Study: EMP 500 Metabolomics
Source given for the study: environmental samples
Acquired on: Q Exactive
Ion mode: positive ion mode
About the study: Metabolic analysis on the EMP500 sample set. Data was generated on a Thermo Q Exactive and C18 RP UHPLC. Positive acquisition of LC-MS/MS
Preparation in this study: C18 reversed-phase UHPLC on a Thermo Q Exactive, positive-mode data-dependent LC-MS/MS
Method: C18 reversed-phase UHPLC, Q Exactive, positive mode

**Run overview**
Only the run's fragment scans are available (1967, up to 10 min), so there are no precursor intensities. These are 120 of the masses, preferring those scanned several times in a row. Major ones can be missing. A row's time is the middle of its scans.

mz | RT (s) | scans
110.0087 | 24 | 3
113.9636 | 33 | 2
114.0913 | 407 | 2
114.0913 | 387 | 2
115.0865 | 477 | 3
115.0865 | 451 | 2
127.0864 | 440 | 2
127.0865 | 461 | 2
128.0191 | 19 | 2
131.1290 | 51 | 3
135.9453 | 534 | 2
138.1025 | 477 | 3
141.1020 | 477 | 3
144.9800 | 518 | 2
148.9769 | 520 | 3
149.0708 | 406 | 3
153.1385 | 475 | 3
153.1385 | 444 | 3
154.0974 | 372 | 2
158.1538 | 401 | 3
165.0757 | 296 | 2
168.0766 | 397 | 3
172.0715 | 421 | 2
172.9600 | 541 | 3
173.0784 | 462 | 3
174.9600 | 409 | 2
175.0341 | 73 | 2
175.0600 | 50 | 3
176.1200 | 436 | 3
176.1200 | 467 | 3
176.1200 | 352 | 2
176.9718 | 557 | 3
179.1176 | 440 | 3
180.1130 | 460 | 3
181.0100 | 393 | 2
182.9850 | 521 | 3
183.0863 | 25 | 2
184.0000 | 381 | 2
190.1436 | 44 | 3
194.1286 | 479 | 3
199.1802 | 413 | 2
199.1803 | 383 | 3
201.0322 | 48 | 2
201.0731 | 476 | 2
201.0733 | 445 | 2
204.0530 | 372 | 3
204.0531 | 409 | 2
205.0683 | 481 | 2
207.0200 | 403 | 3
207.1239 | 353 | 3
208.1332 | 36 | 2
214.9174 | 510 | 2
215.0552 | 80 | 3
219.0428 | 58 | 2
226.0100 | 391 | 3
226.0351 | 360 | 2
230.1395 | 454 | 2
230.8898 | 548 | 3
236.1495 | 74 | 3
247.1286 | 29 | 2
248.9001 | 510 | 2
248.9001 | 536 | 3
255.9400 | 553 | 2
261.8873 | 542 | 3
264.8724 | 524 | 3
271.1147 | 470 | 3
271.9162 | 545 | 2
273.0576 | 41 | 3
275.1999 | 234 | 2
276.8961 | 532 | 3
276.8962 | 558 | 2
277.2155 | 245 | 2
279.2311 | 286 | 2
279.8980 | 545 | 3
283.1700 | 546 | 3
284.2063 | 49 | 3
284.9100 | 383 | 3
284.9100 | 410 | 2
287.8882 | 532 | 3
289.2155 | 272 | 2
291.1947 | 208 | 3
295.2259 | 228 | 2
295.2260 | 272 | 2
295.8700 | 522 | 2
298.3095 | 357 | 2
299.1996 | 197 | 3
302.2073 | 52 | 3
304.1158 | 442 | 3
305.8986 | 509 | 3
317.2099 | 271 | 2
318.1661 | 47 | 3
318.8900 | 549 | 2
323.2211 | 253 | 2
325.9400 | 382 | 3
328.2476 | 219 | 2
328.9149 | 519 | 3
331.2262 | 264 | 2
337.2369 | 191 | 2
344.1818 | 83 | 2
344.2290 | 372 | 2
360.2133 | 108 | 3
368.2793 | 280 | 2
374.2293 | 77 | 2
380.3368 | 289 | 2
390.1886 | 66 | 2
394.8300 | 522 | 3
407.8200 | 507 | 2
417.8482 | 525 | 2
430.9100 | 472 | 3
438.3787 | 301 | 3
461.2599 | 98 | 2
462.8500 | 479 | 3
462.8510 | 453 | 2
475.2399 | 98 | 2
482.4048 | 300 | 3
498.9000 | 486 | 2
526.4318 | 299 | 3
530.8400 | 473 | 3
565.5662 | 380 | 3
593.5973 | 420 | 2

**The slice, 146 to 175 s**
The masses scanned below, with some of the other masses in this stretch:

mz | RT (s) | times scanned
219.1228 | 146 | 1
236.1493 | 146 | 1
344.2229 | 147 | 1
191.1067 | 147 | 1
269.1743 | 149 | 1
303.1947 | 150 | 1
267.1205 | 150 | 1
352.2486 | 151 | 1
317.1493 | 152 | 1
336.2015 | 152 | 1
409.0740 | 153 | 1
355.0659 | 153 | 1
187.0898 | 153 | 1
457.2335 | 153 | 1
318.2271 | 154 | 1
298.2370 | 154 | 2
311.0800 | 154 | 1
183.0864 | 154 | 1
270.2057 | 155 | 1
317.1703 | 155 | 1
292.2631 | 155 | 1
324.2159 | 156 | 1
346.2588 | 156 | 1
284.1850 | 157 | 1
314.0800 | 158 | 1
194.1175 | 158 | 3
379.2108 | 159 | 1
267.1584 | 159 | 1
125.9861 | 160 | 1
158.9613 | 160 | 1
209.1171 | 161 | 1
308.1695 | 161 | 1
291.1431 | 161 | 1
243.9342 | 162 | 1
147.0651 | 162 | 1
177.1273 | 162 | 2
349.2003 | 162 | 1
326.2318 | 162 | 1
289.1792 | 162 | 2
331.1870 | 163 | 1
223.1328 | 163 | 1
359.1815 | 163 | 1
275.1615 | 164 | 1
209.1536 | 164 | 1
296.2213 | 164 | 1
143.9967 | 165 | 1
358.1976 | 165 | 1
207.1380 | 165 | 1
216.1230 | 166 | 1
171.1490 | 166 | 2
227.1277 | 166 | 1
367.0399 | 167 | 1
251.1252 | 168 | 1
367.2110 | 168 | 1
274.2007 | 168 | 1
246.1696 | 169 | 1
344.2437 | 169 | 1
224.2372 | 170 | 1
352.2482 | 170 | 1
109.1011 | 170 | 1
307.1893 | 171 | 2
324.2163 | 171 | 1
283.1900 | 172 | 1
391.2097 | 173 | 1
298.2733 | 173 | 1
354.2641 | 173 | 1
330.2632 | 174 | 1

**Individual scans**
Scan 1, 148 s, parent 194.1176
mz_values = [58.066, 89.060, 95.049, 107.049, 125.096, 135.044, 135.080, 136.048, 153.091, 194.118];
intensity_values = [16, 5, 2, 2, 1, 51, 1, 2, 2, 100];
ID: Likely formula C11H16NO2 ([M]+, ion C11H16NO2+). Confidence 0.87.
Ranked candidates for C11H16NO2 [M]+: (4-carboxyphenyl)methyl-trimethylazanium, C[N+](C)(C)Cc1ccc(C(=O)O)cc1 (0.57); (3-carboxyphenyl)methyl-trimethylazanium, C[N+](C)(C)Cc1cccc(C(=O)O)c1 (0.06); something else (0.37)
Peak assignments: 58.066 = C3H8N+; 135.044 = C8H7O2+; 153.091 = C9H13O2+; 194.118 = C11H16NO2+ precursor

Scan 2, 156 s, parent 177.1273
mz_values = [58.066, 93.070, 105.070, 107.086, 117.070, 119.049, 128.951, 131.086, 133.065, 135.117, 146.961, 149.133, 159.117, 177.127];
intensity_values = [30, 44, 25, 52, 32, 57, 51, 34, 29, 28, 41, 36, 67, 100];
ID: Composition C12H17O+; not identified further. Confidence 0.99.
Ranked candidates for C12H18O2 [M+H-H2O]+: CC(C)CC1OC(=O)C2=CCCCC21 (0.07); Sedanolide, CCCCC1OC(=O)C2=CCCCC21 (0.03); something else (0.90)
Peak assignments: 93.070 = C7H9+; 105.070 = C8H9+; 107.086 = C8H11+; 117.070 = C9H9+; 119.049 = C8H7O+; 131.086 = C10H11+; 133.065 = C9H9O+; 135.117 = C10H15+; 149.133 = C11H17+; 159.117 = C12H15+; 177.127 = C12H17O+ precursor

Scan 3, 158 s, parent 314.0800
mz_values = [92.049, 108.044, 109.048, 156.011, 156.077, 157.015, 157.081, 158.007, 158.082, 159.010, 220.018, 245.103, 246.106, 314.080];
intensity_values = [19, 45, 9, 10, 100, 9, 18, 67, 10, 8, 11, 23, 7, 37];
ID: Formula candidates: C12H16N3O5S+ 0.53. The first would be C12H15N3O5S as [M+H]+. If C12H16N3O5S+: peaks explained: 220.018 C9H6N3O2S+, 158.082 C7H12NO3+, 156.077 C6H10N3O2+, 156.011 C6H6NO2S+, 108.044 C6H6NO+, 92.049 C6H6N+.

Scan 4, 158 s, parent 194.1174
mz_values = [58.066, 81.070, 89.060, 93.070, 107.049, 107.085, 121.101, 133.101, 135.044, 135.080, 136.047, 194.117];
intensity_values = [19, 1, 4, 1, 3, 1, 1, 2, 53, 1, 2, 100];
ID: Composition C11H16NO2+; not identified further. Confidence 1.00.
Peak assignments: 58.066 = C3H8N+; 107.049 = C7H7O+; 135.044 = C8H7O2+; 194.117 = C11H16NO2+ precursor

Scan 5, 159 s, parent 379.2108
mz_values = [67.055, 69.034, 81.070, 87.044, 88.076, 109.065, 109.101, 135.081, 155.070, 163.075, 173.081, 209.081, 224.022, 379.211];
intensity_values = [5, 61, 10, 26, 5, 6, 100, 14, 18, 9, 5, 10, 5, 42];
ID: Tentative composition C21H31O6+. Confidence 0.58.
Peak assignments: 67.055 = C5H7+; 69.034 = C4H5O+; 81.070 = C6H9+; 87.044 = C4H7O2+; 109.065 = C7H9O+; 109.101 = C8H13+; 135.081 = C9H11O+; 155.070 = C8H11O3+; 163.075 = C10H11O2+; 173.081 = C8H13O4+; 209.081 = C11H13O4+; 379.211 = C21H31O6+ precursor

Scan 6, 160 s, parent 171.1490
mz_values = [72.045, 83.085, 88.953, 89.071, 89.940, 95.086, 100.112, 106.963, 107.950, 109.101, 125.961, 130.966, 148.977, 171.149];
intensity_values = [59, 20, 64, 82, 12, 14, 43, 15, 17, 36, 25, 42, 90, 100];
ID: Likely formula C9H18N2O ([M+H]+, ion C9H19N2O+). Confidence 0.88.
Ranked candidates for C9H18N2O [M+H]+: 3-Cyclohexyl-1,1-dimethylurea, CN(C)C(=O)NC1CCCCC1 (0.32); 1-Cyclohexyl-3-ethylurea, CCNC(=O)NC1CCCCC1 (0.04); something else (0.64)
Peak assignments: 72.045 = C3H6NO+; 83.085 = C6H11+; 89.071 = C3H9N2O+; 95.086 = C7H11+; 100.112 = C6H14N+; 109.101 = C8H13+; 171.149 = C9H19N2O+ precursor

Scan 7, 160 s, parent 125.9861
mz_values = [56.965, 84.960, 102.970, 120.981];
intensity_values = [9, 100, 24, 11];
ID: Reads as calcium adduct ion (CaC3H4NO2+). Confidence 0.65.

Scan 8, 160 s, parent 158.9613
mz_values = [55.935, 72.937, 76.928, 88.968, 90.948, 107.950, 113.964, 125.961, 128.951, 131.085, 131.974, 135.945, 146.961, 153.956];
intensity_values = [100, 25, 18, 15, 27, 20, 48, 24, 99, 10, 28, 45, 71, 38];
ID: Reads as inorganic or metal-containing ion. Confidence 0.80.

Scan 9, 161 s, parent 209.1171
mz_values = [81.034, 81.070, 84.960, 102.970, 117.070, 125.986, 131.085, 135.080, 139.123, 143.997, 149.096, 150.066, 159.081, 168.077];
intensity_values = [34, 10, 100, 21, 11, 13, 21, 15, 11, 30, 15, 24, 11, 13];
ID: Tentative composition C12H17O3+.

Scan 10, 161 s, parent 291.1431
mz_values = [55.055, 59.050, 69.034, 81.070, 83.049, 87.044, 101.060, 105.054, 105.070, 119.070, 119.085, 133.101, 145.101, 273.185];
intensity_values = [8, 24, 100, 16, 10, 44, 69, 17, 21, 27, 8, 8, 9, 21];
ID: Likely formula C13H22O7 ([M+H]+, ion C13H23O7+). Confidence 0.90.
Ranked candidates for C13H22O7 [M+H]+: COC(=O)CC(C)OC(=O)CC(C)OC(=O)CC(C)O (0.53); 3-[3-(4-hydroxybutanoyloxy)pentanoyloxy]butanoic acid, CCC(CC(=O)OC(C)CC(=O)O)OC(=O)CCCO (0.04); something else (0.43)
Peak assignments: 55.055 = C4H7+; 59.050 = C3H7O+; 69.034 = C4H5O+; 81.070 = C6H9+; 83.049 = C5H7O+; 87.044 = C4H7O2+; 101.060 = C5H9O2+; 105.054 = C4H9O3+; 105.070 = C8H9+; 119.070 = C5H11O3+; 119.085 = C9H11+; 133.101 = C10H13+; 145.101 = C11H13+

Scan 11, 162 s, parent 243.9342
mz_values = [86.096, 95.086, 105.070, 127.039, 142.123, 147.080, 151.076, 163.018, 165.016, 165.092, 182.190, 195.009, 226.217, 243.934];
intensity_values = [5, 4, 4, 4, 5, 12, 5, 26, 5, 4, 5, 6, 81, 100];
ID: Unassigned.

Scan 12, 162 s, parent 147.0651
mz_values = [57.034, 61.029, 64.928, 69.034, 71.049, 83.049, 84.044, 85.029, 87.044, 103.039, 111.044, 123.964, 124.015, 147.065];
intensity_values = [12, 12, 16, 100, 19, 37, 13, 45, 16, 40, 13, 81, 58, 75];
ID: Composition C6H11O4+; not identified further. Confidence 1.00.
Ranked candidates: Isosorbide, OC1COC2C(O)COC12 as [M+H]+ (0.21); 1,5-anhydro-glucitol, OCC1OCC(O)C(O)C1O as [M+H-H2O]+ (0.08); Arabino-2-deoxyhexose, OCC1OC(O)CC(O)C1O as [M+H-H2O]+ (0.07); 2-[(1R)-1,2-dihydroxyethyl]oxolane-3,4-diol, OCC(O)C1OCC(O)C1O as [M+H-H2O]+ (0.05); 5-[(1R)-1,2-dihydroxyethyl]oxolane-2,4-diol, OCC(O)C1OC(O)CC1O as [M+H-H2O]+ (0.03); something else (0.56)
Peak assignments: 57.034 = C3H5O+; 61.029 = C2H5O2+; 69.034 = C4H5O+; 71.049 = C4H7O+; 83.049 = C5H7O+; 85.029 = C4H5O2+; 87.044 = C4H7O2+; 103.039 = C4H7O3+; 111.044 = C6H7O2+; 147.065 = C6H11O4+ precursor

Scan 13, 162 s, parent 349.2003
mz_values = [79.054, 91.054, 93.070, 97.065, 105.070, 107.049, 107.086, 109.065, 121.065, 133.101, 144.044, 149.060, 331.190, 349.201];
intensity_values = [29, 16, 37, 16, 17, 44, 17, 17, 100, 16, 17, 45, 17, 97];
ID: Likely formula C20H28O5 ([M+H]+, ion C20H29O5+). Confidence 0.74.
Peak assignments: 79.054 = C6H7+; 91.054 = C7H7+; 93.070 = C7H9+; 97.065 = C6H9O+; 105.070 = C8H9+; 107.049 = C7H7O+; 107.086 = C8H11+; 109.065 = C7H9O+; 121.065 = C8H9O+; 133.101 = C10H13+; 149.060 = C9H9O2+; 331.190 = C20H27O4+; 349.201 = C20H29O5+ precursor

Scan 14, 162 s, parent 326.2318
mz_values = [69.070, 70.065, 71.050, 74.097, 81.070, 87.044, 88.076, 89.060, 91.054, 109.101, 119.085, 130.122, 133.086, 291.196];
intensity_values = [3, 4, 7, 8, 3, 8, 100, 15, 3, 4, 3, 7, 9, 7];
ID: Composition C18H32NO4+; not identified further. Confidence 0.99.
Peak assignments: 70.065 = C4H8N+; 71.050 = C4H7O+; 74.097 = C4H12N+; 87.044 = C4H7O2+; 88.076 = C4H10NO+; 130.122 = C7H16NO+; 291.196 = C18H27O3+

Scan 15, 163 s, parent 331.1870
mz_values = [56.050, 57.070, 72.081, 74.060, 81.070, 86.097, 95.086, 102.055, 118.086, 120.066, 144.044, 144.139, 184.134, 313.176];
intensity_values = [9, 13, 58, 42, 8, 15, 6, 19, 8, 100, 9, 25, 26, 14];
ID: Likely formula C15H26N2O6 ([M+H]+, ion C15H27N2O6+). Confidence 0.95.
Peak assignments: 56.050 = C3H6N+; 57.070 = C4H9+; 72.081 = C4H10N+; 74.060 = C3H8NO+; 81.070 = C6H9+; 86.097 = C5H12N+; 95.086 = C7H11+; 102.055 = C4H8NO2+; 118.086 = C5H12NO2+; 120.066 = C4H10NO3+; 144.044 = C9H6NO+; 144.139 = C8H18NO+; 184.134 = C10H18NO2+; 313.176 = C15H25N2O5+

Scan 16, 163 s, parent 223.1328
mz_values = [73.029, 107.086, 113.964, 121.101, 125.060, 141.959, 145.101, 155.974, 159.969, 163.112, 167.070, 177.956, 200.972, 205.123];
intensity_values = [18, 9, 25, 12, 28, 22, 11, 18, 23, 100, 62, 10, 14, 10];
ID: Likely formula C13H18O3 ([M+H]+, ion C13H19O3+). Confidence 0.77.
Peak assignments: 73.029 = C3H5O2+; 107.086 = C8H11+; 121.101 = C9H13+; 125.060 = C7H9O2+; 145.101 = C11H13+; 163.112 = C11H15O+; 167.070 = C9H11O3+; 205.123 = C13H17O2+

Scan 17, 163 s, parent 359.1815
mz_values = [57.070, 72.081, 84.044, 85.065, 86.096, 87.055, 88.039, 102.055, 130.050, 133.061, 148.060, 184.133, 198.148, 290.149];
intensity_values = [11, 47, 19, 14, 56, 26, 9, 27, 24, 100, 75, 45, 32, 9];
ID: Tentative composition C16H27N2O7+. A better scan would help confirm this. Confidence 0.73.
Peak assignments: 57.070 = C4H9+; 72.081 = C4H10N+; 84.044 = C4H6NO+; 85.065 = C5H9O+; 86.096 = C5H12N+; 87.055 = C3H7N2O+; 88.039 = C3H6NO2+; 102.055 = C4H8NO2+; 130.050 = C5H8NO3+; 133.061 = C4H9N2O3+; 148.060 = C5H10NO4+; 184.133 = C10H18NO2+; 198.148 = C11H20NO2+

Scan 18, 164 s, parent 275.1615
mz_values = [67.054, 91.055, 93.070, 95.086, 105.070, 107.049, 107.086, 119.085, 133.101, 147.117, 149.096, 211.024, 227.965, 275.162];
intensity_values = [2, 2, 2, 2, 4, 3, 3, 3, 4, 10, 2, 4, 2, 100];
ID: Tentative composition C15H24NaO3+. Confidence 0.61.
Peak assignments: 67.054 = C5H7+; 91.055 = C7H7+; 93.070 = C7H9+; 95.086 = C7H11+; 105.070 = C8H9+; 107.049 = C7H7O+; 107.086 = C8H11+; 119.085 = C9H11+; 133.101 = C10H13+; 147.117 = C11H15+; 149.096 = C10H13O+; 275.162 = C15H24NaO3+ precursor

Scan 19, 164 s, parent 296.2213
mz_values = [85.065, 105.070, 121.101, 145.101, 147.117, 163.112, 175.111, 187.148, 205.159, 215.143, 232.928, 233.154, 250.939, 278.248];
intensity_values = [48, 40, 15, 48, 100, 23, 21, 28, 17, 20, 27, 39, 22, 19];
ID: Likely formula C17H26O3 ([M+NH4]+, ion C17H30NO3+). Confidence 0.78.
Peak assignments: 85.065 = C5H9O+; 105.070 = C8H9+; 121.101 = C9H13+; 145.101 = C11H13+; 147.117 = C11H15+; 163.112 = C11H15O+; 187.148 = C14H19+; 205.159 = C14H21O+; 215.143 = C15H19O+; 233.154 = C15H21O2+

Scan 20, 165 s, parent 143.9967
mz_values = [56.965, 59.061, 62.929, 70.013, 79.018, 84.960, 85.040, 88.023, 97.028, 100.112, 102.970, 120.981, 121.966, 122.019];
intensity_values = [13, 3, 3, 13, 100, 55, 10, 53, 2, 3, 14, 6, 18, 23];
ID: Small ions: 79.018 C5H3O+.

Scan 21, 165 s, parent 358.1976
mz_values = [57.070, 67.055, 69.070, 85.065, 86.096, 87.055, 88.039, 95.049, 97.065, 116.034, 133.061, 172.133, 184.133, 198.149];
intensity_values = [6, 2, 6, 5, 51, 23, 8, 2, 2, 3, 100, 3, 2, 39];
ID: Likely formula C16H27N3O6 ([M+H]+, ion C16H28N3O6+). Confidence 0.93.
Peak assignments: 57.070 = C4H9+; 69.070 = C5H9+; 85.065 = C5H9O+; 86.096 = C5H12N+; 87.055 = C3H7N2O+; 88.039 = C3H6NO2+; 133.061 = C4H9N2O3+; 198.149 = C11H20NO2+

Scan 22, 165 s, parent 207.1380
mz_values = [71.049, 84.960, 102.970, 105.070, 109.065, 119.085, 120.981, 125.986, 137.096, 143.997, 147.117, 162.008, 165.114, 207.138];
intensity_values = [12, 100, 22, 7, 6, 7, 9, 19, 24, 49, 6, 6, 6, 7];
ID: Likely formula C13H18O2 ([M+H]+, ion C13H19O2+). Much of the strong signal is not assigned to this ion.

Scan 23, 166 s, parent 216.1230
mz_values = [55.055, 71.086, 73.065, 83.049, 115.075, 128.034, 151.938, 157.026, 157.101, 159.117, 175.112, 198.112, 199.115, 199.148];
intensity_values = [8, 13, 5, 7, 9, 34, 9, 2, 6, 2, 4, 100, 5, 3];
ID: Likely formula C10H17NO4 ([M+H]+, ion C10H18NO4+). Confidence 0.87.
Peak assignments: 55.055 = C4H7+; 71.086 = C5H11+; 73.065 = C4H9O+; 83.049 = C5H7O+; 115.075 = C6H11O2+; 128.034 = C5H6NO3+; 198.112 = C10H16NO3+

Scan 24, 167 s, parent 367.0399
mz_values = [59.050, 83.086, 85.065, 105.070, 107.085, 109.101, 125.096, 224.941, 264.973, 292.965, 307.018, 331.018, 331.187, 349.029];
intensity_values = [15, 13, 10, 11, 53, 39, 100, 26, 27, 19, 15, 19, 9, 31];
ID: Mass differences fit H2O to 349.029, 2 H2O to 331.018, C2H4O2 to 307.018. Small ions: 109.101 C8H13+, 107.085 C8H11+, 105.070 C8H9+, 85.065 C5H9O+, 83.086 C6H11+, 59.050 C3H7O+. Formula candidates: C14H16BrN4O3+ 0.20; C17H16ClO5S+ 0.09.

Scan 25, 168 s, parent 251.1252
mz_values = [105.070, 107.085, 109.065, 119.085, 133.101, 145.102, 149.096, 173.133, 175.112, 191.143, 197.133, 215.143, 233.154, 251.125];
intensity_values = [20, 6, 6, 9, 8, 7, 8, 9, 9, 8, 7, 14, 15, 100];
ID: Likely formula C12H20O4 ([M+Na]+, ion C12H20NaO4+). Confidence 0.79.
Peak assignments: 105.070 = C8H9+; 107.085 = C8H11+; 109.065 = C7H9O+; 119.085 = C9H11+; 133.101 = C10H13+; 145.102 = C11H13+; 149.096 = C10H13O+; 175.112 = C12H15O+; 251.125 = C12H20NaO4+ precursor

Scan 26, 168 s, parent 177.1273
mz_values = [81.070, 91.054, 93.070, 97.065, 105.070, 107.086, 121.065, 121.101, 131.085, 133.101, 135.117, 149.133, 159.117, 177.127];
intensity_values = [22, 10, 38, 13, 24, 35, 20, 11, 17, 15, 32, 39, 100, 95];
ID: Composition C12H17O+; not identified further. Confidence 1.00.
Peak assignments: 81.070 = C6H9+; 91.054 = C7H7+; 93.070 = C7H9+; 97.065 = C6H9O+; 105.070 = C8H9+; 107.086 = C8H11+; 121.065 = C8H9O+; 121.101 = C9H13+; 131.085 = C10H11+; 133.101 = C10H13+; 135.117 = C10H15+; 149.133 = C11H17+; 159.117 = C12H15+; 177.127 = C12H17O+ precursor

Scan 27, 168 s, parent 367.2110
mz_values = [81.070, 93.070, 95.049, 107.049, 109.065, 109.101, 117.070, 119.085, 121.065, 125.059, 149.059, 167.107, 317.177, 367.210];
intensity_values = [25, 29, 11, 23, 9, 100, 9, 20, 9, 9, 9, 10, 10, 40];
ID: Likely formula C20H30O6 ([M+H]+, ion C20H31O6+). Confidence 0.81.
Peak assignments: 81.070 = C6H9+; 93.070 = C7H9+; 95.049 = C6H7O+; 107.049 = C7H7O+; 109.065 = C7H9O+; 109.101 = C8H13+; 117.070 = C9H9+; 119.085 = C9H11+; 121.065 = C8H9O+; 125.059 = C7H9O2+; 149.059 = C9H9O2+; 167.107 = C10H15O2+; 367.210 = C20H31O6+ precursor

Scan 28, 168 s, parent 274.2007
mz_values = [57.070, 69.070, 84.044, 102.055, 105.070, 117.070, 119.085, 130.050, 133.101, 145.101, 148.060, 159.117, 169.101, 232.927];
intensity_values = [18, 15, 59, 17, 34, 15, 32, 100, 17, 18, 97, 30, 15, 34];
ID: Likely formula C14H27NO4 ([M+H]+, ion C14H28NO4+). Confidence 0.97.
Peak assignments: 57.070 = C4H9+; 69.070 = C5H9+; 84.044 = C4H6NO+; 102.055 = C4H8NO2+; 105.070 = C8H9+; 117.070 = C9H9+; 119.085 = C9H11+; 130.050 = C5H8NO3+; 133.101 = C10H13+; 145.101 = C11H13+; 148.060 = C5H10NO4+; 159.117 = C12H15+

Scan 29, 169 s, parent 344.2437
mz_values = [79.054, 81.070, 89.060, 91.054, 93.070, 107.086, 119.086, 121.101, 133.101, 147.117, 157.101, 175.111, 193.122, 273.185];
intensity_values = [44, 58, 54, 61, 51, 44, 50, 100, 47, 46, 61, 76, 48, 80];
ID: Likely formula C18H30O5 ([M+NH4]+, ion C18H34NO5+). Confidence 0.92.
Peak assignments: 79.054 = C6H7+; 81.070 = C6H9+; 91.054 = C7H7+; 93.070 = C7H9+; 107.086 = C8H11+; 119.086 = C9H11+; 121.101 = C9H13+; 133.101 = C10H13+; 147.117 = C11H15+; 157.101 = C12H13+; 175.111 = C12H15O+; 273.185 = C18H25O2+

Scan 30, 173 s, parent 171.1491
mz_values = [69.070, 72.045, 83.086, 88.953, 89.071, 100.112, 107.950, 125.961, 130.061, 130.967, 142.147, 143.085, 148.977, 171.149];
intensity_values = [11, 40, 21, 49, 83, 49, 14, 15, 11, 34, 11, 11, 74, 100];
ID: Likely formula C9H18N2O ([M+H]+, ion C9H19N2O+).

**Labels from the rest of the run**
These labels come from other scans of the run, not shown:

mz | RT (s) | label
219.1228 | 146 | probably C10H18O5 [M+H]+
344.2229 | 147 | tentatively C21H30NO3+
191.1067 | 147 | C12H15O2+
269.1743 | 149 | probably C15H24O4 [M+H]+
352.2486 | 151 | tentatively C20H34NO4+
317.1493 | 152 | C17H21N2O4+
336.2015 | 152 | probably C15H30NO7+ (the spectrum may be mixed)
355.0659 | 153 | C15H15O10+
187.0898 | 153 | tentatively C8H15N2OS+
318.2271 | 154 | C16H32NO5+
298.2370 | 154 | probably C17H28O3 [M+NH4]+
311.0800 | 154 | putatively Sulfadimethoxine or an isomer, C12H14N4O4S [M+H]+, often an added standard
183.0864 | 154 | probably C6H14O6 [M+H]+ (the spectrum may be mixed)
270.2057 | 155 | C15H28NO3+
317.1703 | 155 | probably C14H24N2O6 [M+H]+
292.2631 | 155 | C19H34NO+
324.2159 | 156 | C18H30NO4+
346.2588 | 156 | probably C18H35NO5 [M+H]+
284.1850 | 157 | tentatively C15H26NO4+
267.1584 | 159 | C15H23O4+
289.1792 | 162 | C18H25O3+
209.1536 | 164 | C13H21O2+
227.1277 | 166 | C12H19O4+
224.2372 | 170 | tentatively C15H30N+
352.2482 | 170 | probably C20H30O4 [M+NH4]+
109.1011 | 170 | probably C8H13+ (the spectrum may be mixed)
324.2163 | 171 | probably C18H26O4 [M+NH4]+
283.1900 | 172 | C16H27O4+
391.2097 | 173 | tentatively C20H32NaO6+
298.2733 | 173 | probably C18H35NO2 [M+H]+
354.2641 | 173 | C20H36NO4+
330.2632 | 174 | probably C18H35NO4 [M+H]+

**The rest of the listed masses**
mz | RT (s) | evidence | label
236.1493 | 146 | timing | probably [M+NH4]+ of the molecule that gives 219.1228 (C10H18O5)
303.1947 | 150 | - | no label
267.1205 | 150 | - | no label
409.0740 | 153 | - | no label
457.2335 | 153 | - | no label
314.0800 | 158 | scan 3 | no label
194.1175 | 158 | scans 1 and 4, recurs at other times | probably C11H16NO2 [M]+ (perhaps background, or a peak's tail)
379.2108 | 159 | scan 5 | tentatively C21H31O6+
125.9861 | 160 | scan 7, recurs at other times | probably a calcium adduct ion (perhaps background, or a peak's tail)
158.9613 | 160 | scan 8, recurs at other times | probably an inorganic or metal-containing ion (perhaps background, or a peak's tail)
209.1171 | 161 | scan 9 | tentatively C12H17O3+
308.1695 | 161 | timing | probably [M+NH4]+ of the molecule that gives 291.1431 (C13H22O7)
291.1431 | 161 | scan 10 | probably C13H22O7 [M+H]+
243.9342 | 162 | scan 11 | no label
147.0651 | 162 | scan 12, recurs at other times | C6H11O4+ (perhaps background, or a peak's tail)
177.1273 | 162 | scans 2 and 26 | C12H17O+
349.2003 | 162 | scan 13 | probably C20H28O5 [M+H]+
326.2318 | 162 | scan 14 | C18H32NO4+
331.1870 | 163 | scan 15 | probably C15H26N2O6 [M+H]+
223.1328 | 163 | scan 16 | probably C13H18O3 [M+H]+
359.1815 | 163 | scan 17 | tentatively C16H27N2O7+
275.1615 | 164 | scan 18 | tentatively C15H24NaO3+
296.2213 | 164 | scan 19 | probably C17H26O3 [M+NH4]+
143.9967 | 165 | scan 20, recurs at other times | no label (perhaps background, or a peak's tail)
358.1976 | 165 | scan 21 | probably C16H27N3O6 [M+H]+
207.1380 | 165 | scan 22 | probably C13H18O2 [M+H]+ (the spectrum may be mixed)
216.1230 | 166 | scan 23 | probably C10H17NO4 [M+H]+
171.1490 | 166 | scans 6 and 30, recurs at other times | probably C9H18N2O [M+H]+ (perhaps background, or a peak's tail)
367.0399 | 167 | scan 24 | no label
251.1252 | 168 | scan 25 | probably C12H20O4 [M+Na]+
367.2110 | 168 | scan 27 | probably C20H30O6 [M+H]+
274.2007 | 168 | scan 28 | probably C14H27NO4 [M+H]+
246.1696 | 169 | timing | probably [M+NH4]+ of the molecule that gives 251.1252 (C12H20O4)
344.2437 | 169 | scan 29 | probably C18H30O5 [M+NH4]+
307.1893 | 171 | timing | probably [M+H]+ of the molecule that gives 324.2163 (C18H26O4)

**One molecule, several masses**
- At 146 s, 2 masses probably come from one molecule, C10H18O5: 219.1228 [M+H]+ and 236.1493 [M+NH4]+.
- At 161 s, 2 masses probably come from one molecule, C13H22O7: 291.1431 [M+H]+ and 308.1695 [M+NH4]+.
- At 168 s, 2 masses probably come from one molecule, C12H20O4: 251.1252 [M+Na]+ and 246.1696 [M+NH4]+.
- At 171 s, 2 masses probably come from one molecule, C18H26O4: 324.2163 [M+NH4]+ and 307.1893 [M+H]+.